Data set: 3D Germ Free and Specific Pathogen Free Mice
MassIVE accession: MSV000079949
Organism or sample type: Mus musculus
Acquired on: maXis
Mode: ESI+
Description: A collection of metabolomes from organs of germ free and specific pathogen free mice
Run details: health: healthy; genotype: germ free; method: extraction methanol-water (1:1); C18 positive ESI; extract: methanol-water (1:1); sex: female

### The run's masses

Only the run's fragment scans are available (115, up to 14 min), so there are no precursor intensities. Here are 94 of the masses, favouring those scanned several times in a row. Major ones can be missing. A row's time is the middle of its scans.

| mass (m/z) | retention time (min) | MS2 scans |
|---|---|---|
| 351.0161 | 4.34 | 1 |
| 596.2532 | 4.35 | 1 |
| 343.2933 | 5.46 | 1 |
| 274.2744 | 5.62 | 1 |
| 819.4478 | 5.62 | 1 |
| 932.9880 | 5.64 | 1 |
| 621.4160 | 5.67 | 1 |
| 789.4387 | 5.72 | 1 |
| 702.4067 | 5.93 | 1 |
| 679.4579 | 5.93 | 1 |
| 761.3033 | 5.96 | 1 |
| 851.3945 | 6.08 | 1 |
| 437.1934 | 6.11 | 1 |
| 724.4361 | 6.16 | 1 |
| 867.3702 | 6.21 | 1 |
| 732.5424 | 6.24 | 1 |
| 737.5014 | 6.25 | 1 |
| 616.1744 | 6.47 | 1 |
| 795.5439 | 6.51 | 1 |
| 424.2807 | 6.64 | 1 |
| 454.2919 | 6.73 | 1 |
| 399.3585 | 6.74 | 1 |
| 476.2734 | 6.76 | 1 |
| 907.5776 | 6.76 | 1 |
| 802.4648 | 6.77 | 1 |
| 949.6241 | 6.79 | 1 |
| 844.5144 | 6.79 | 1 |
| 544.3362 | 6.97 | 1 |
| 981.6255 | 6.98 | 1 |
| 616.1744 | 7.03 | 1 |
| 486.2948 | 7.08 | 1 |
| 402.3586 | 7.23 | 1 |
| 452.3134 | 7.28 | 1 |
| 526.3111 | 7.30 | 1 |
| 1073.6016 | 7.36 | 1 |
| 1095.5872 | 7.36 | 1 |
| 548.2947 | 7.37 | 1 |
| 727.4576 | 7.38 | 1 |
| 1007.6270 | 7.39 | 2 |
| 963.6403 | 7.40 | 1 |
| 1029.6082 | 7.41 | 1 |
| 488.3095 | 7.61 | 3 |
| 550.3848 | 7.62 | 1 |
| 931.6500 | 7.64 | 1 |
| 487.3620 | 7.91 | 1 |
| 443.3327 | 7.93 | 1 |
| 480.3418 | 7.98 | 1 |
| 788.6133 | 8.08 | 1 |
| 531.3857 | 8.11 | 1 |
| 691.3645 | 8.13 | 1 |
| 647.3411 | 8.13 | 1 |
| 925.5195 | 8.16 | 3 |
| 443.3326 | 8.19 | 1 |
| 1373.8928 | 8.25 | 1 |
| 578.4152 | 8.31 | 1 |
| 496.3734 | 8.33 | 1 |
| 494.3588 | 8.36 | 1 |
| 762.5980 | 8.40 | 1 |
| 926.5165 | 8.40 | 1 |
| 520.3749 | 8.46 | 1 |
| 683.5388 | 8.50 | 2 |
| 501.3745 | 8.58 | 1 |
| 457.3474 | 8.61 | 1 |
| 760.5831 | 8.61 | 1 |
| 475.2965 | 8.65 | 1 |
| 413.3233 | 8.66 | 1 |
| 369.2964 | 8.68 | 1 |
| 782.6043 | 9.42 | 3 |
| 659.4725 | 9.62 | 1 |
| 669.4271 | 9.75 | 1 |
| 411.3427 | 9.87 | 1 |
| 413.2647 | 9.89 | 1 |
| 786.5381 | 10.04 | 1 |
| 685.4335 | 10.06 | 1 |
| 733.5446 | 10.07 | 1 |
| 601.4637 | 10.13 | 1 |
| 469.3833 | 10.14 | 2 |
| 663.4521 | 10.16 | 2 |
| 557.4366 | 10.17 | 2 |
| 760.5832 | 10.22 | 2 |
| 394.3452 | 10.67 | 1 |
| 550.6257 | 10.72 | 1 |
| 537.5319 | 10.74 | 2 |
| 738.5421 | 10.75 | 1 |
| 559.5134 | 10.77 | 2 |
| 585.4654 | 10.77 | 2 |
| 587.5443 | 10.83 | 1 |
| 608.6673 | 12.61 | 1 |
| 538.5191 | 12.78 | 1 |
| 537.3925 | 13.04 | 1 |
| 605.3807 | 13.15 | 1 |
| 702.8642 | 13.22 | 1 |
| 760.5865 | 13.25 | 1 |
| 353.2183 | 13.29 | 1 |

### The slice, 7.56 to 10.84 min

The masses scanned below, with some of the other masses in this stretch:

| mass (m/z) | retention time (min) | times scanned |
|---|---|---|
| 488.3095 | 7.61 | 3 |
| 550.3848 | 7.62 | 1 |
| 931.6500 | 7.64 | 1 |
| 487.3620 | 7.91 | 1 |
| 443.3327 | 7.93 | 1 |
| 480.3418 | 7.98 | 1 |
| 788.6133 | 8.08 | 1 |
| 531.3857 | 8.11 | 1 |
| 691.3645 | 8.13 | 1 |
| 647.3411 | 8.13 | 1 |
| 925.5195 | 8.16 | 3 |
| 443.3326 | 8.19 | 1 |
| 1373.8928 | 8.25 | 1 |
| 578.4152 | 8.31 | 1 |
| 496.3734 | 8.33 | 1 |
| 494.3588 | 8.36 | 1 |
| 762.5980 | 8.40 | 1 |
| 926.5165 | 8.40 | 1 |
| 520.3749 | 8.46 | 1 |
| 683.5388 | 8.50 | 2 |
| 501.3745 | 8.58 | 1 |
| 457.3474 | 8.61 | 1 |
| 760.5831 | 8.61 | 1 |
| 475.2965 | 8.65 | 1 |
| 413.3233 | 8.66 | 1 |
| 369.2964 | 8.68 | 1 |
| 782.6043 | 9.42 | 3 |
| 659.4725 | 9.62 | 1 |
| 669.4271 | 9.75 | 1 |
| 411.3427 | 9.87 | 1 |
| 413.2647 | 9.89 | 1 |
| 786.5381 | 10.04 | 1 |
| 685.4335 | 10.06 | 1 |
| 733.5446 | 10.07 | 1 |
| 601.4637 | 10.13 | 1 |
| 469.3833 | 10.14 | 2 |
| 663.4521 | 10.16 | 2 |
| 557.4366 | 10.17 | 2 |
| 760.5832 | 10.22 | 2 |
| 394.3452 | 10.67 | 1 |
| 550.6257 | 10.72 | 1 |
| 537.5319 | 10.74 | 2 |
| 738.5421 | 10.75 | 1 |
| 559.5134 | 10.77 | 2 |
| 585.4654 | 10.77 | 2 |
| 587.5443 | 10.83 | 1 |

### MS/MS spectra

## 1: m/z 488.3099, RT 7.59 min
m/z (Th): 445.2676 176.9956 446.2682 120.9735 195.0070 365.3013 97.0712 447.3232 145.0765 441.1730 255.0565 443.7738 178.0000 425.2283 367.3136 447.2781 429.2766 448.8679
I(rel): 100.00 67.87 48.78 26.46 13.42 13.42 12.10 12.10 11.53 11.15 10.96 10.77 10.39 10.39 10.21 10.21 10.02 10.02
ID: Likely the lipid LPE O-18:1 (C23H48NO6P, [M+Na]+).

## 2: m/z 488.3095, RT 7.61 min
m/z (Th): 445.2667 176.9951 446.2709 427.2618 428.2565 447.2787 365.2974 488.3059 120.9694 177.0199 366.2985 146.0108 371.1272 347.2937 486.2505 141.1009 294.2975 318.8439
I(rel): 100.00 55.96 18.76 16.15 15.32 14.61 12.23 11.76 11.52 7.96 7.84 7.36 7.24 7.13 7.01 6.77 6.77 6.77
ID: Likely the lipid LPE O-18:1 (C23H48NO6P, [M+Na]+). (p = 0.75).
Peak assignments:
  120.9694 C2H2O4P+
  347.2937 C21H40NaO2+
  445.2667 C21H43NaO6P+
  488.3059 C23H48NNaO6P+ (precursor)

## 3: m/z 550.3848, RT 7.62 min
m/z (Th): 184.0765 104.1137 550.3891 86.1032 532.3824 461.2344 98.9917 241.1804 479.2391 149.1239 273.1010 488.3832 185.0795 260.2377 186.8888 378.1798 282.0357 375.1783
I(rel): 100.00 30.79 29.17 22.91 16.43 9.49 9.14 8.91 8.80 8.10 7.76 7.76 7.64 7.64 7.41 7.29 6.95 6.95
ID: Tentatively the lipid LPC 20:1 (C28H56NO7P, [M+H]+). (p = 0.68).
Peak assignments:
  184.0765 C12H10NO+
  241.1804 C14H25O3+
  260.2377 C18H30N+
  488.3832 C27H55NO4P+
  550.3891 C28H57NO7P+ (precursor)

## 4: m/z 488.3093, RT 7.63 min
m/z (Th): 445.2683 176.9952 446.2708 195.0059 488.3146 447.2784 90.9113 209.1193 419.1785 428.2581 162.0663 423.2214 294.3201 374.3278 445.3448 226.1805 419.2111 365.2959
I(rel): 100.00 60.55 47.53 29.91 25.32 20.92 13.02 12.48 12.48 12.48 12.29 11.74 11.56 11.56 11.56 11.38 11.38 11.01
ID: Likely the lipid LPE O-18:1 (C23H48NO6P, [M+Na]+). (p = 0.75).
Peak assignments:
  226.1805 C13H24NO2+
  445.2683 C21H43NaO6P+
  488.3146 C23H48NNaO6P+ (precursor)

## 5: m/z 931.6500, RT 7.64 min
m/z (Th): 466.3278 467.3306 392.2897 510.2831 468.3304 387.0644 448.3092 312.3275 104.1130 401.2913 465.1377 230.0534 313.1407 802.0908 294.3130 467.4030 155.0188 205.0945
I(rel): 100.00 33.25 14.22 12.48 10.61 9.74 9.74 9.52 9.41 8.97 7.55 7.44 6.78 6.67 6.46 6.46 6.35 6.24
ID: Elutes with scan 1, and together they fit one molecule, C23H48NO6P, as [M+Na]+ there and [2M+H]+ here. So this ion is probably C46H97N2O12P2+.
Peak assignments:
  312.3275 C20H42NO+
  448.3092 C23H48NO3P2+
  466.3278 C23H49NO6P+

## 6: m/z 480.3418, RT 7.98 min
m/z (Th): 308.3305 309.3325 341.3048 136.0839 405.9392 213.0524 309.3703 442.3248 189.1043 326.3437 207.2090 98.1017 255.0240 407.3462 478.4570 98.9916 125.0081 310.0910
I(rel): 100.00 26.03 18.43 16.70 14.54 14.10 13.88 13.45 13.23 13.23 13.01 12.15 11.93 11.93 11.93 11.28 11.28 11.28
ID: Tentative composition C24H51NO6P+. A better scan would help confirm this.

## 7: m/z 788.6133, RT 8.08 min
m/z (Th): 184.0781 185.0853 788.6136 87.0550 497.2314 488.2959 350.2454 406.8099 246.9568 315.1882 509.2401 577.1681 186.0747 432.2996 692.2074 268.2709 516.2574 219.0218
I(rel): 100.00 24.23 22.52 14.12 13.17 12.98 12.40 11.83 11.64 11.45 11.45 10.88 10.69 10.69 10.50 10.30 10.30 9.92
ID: Tentative composition C44H87NO8P+. Some main peaks are unassigned, so the spectrum may be mixed.

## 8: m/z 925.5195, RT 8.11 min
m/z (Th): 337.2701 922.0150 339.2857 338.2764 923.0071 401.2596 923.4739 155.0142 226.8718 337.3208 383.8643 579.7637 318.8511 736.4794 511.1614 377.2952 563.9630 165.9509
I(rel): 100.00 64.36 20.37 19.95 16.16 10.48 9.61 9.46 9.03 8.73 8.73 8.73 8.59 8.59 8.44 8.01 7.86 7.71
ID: Tentative composition C45H83O15P2+. A better scan would help confirm this. Some main peaks are unassigned, so the spectrum may be mixed.

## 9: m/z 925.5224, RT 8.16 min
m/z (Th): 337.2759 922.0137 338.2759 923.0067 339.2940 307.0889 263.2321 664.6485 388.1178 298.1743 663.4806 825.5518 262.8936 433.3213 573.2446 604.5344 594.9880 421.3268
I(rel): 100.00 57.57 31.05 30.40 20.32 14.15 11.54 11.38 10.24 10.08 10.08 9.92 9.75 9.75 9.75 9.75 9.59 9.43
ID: Tentative composition C45H83O15P2+. A better scan would help confirm this.

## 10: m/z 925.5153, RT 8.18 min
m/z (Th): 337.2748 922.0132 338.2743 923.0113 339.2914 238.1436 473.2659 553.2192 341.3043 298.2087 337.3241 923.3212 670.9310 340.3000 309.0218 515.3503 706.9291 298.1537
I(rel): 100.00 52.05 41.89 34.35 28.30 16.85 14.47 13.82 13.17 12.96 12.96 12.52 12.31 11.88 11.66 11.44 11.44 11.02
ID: Tentative composition C45H83O15P2+. A better scan would help confirm this.

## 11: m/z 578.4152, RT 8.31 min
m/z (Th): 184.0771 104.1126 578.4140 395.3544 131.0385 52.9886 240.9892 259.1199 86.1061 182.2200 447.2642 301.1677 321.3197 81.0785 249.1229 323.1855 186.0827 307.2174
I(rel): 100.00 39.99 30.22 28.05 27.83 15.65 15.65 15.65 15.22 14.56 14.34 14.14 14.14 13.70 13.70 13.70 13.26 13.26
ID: Ion formula C30H61NO7P+; adduct and structure open. A better scan would help confirm this.

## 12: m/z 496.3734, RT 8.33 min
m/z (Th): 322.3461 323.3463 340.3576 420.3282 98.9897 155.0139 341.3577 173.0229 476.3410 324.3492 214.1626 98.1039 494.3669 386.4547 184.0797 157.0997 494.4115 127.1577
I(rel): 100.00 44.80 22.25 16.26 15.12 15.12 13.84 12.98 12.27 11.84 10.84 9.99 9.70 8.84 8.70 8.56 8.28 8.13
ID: Tentative composition C25H55NO6P+. A better scan would help confirm this.

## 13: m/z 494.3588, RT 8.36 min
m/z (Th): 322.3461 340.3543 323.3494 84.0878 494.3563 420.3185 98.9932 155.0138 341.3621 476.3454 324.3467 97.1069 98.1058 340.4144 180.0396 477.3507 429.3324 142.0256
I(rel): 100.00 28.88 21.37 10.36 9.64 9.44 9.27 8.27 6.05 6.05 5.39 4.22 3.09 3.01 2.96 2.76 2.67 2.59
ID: Tentatively the lipid LPE O-20:1 (C25H52NO6P, [M+H]+). A better scan would help confirm this. (p = 0.69).
Peak assignments:
  322.3461 C22H44N+
  494.3563 C25H53NO6P+ (precursor)

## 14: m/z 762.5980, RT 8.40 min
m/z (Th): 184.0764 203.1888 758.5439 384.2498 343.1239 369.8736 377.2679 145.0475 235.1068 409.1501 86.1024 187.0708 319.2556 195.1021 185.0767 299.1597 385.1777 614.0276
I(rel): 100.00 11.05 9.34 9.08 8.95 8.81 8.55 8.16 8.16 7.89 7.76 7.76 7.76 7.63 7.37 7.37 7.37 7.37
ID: Likely the lipid PC 34:0 (C42H84NO8P, [M+H]+). (p = 0.75).
Peak assignments:
  184.0764 C12H10NO+
  195.1021 C11H15O3+
  377.2679 C23H37O4+
  384.2498 C17H39NO6P+

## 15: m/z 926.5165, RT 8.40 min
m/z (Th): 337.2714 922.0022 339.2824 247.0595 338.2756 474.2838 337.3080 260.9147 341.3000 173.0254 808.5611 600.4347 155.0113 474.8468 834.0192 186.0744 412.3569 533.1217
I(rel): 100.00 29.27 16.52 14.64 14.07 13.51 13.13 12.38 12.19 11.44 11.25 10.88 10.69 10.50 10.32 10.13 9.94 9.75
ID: Tentative composition C45H83O15P2+. The selected precursor is its M+1 isotope peak.

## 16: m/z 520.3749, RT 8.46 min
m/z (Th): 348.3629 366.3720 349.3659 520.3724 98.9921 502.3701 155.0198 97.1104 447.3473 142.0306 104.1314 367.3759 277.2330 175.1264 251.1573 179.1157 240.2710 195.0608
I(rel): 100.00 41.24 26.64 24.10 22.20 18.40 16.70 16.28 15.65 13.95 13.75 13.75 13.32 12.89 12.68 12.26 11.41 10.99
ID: Tentative composition C27H55NO6P+. A better scan would help confirm this.

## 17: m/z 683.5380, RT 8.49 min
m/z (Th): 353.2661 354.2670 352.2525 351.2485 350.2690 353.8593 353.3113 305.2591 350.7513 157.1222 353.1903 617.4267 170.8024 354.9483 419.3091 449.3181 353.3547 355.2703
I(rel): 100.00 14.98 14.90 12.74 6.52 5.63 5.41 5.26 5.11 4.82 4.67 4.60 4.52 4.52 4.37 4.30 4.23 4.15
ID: Tentative composition C38H76NaO8+. A better scan would help confirm this. (p = 0.81).
Peak assignments:
  157.1222 C9H17O2+
  351.2485 C19H36NaO4+
  353.2661 C19H38NaO4+

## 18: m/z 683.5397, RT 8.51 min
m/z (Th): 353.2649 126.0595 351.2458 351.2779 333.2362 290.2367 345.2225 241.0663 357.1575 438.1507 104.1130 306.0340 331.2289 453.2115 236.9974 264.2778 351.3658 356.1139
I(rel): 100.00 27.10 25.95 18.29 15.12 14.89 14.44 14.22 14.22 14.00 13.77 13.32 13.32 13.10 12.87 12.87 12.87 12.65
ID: Tentative composition C38H76NaO8+. A better scan would help confirm this. Some main peaks are unassigned, so the spectrum may be mixed.

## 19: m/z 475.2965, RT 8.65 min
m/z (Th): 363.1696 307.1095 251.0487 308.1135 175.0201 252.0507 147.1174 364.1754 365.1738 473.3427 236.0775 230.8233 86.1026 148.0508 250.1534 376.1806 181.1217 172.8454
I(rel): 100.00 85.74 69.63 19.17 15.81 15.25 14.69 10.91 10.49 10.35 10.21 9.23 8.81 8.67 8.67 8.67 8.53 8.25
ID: Tentative composition C28H44O4P+.

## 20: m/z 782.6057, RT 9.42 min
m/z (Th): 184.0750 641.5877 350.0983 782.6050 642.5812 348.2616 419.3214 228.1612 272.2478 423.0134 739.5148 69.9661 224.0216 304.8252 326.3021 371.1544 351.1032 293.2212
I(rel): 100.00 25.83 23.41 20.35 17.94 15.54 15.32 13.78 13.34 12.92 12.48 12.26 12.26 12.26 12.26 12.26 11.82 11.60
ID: Tentative composition C45H85NO7P+.

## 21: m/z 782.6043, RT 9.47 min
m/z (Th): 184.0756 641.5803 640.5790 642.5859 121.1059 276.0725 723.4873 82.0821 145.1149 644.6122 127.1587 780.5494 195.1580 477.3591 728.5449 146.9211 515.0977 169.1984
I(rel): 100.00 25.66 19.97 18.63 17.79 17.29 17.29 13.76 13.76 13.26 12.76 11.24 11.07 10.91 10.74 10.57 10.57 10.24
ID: Tentative composition C45H85NO7P+. (p = 0.58). Likely class: Glycerophospholipids.
Peak assignments:
  184.0756 C12H10NO+
  640.5790 C39H79NO3P+

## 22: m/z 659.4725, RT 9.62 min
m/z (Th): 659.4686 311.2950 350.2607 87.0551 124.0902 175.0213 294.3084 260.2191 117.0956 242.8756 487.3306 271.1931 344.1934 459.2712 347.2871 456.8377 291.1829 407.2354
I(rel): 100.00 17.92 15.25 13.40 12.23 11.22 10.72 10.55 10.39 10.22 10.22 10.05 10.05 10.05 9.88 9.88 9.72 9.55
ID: Tentative composition C34H68NaO10+. This ion alone may not settle the call.

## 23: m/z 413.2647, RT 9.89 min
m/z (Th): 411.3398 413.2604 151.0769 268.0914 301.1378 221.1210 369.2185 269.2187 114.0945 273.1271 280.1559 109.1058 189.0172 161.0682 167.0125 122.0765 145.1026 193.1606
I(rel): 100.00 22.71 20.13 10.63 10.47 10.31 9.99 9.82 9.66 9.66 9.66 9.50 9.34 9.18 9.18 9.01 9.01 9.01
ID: Ion formula C24H38NaO4+; adduct and structure open. A better scan would help confirm this. Some main peaks are unassigned, so the spectrum may be mixed.

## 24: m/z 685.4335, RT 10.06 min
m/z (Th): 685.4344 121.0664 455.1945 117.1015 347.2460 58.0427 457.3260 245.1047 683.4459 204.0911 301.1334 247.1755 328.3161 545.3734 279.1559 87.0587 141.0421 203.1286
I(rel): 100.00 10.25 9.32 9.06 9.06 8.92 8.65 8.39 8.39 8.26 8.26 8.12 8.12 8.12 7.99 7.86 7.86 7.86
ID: Ion formula C42H63NaO4P+; adduct and structure open. This ion alone may not settle the call.

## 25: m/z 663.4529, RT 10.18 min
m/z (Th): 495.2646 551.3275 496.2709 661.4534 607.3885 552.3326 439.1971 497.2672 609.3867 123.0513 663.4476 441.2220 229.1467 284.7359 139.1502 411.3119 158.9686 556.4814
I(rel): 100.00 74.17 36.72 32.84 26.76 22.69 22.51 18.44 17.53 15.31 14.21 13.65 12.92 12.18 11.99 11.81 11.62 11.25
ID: Likely Tris(2,4-di-tert-butylphenyl)phosphate, CC(C)(C)c1ccc(OP(=O)(Oc2ccc(C(C)(C)C)cc2C(C)(C)C)Oc2ccc(C(C)(C)C)cc2C(C)(C)C)c(C(C)(C)C)c1 or a close isomer (C42H63O4P, [M+H]+).

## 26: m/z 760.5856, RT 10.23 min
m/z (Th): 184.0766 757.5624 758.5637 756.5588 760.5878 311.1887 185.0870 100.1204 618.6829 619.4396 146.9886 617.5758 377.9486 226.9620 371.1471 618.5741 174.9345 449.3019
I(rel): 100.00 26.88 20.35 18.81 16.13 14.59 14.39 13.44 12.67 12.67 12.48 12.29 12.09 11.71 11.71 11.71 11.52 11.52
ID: C42H83NO8P+; most likely C42H82NO8P as [M+H]+. No structure assigned.

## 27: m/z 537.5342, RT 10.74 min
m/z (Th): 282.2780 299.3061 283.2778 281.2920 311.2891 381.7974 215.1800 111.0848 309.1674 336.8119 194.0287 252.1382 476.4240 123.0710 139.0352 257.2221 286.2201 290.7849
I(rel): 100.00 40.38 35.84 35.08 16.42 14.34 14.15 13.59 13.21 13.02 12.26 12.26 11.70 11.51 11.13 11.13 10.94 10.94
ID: C34H69N2O2+; most likely C34H68N2O2 as [M+H]+. No structure assigned. Some main peaks are unassigned, so the spectrum may be mixed.

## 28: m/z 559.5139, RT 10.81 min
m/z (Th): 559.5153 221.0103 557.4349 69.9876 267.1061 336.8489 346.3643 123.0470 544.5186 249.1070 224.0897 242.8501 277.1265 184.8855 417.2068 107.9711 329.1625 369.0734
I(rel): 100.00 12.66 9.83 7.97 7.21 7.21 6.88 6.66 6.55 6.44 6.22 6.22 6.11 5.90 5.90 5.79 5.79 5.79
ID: Appears at about the same time as scan 27, and the two masses fit one molecule, C34H68N2O2, as [M+H]+ there and [M+Na]+ here. That would make the ion C34H68N2NaO2+.

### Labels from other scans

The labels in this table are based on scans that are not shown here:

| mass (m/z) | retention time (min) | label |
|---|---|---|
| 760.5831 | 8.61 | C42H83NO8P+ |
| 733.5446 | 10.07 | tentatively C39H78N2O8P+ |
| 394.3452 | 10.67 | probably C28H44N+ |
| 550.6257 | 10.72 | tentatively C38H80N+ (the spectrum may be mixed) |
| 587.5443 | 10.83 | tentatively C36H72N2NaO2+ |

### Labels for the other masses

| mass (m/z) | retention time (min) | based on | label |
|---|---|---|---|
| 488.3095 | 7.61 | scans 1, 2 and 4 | likely LPE O-18:1, C23H48NO6P [M+Na]+ |
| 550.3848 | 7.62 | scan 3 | tentatively LPC 20:1, C28H56NO7P [M+H]+ |
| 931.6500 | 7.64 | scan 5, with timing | probably [2M+H]+ of the molecule that gives 488.3095 (likely LPE O-18:1) |
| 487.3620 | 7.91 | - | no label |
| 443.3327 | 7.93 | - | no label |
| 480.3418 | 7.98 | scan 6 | tentatively C24H51NO6P+ |
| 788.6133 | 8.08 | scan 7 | tentatively C44H87NO8P+ (the spectrum may be mixed) |
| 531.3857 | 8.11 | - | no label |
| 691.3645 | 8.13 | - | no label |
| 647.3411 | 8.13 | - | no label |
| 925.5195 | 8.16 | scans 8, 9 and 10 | tentatively C45H83O15P2+ (the spectrum may be mixed) |
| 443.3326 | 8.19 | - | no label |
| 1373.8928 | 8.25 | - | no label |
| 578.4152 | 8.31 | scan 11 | probably C30H61NO7P+ |
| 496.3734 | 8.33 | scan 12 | tentatively C25H55NO6P+ |
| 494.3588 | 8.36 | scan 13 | tentatively LPE O-20:1, C25H52NO6P [M+H]+ |
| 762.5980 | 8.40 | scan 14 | likely PC 34:0, C42H84NO8P [M+H]+ |
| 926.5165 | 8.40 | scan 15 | perhaps an isotope peak of C45H83O15P2+ |
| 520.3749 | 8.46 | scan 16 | tentatively C27H55NO6P+ |
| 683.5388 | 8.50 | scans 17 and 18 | tentatively C38H76NaO8+ |
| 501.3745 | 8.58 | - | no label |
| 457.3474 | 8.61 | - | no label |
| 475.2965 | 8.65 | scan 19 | tentatively C28H44O4P+ |
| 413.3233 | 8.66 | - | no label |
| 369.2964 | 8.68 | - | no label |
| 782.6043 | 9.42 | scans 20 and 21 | tentatively C45H85NO7P+ |
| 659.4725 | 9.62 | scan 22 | tentatively C34H68NaO10+ |
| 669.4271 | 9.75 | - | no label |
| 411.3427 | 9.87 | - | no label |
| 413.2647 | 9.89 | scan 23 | probably C24H38NaO4+ (the spectrum may be mixed) |
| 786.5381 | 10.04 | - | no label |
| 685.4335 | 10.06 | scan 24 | probably C42H63NaO4P+ |
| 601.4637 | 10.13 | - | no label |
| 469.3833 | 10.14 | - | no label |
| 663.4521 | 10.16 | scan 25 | likely Tris(2,4-di-tert-butylphenyl)phosphate or an isomer, C42H63O4P [M+H]+, usually a lab contaminant |
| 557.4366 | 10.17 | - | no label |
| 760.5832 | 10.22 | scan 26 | probably C42H82NO8P [M+H]+ |
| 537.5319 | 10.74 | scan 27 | probably C34H68N2O2 [M+H]+ (the spectrum may be mixed) |
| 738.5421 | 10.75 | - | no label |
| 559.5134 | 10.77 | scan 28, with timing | probably [M+Na]+ of the molecule that gives 537.5319 (C34H68N2O2) |
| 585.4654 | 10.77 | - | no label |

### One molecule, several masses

- At 7.61 min, 2 masses probably come from one molecule, likely LPE O-18:1 (C23H48NO6P): 488.3095 [M+Na]+ and 931.6500 [2M+H]+.
- At 10.74 min, 2 masses probably come from one molecule, C34H68N2O2: 537.5319 [M+H]+ and 559.5134 [M+Na]+.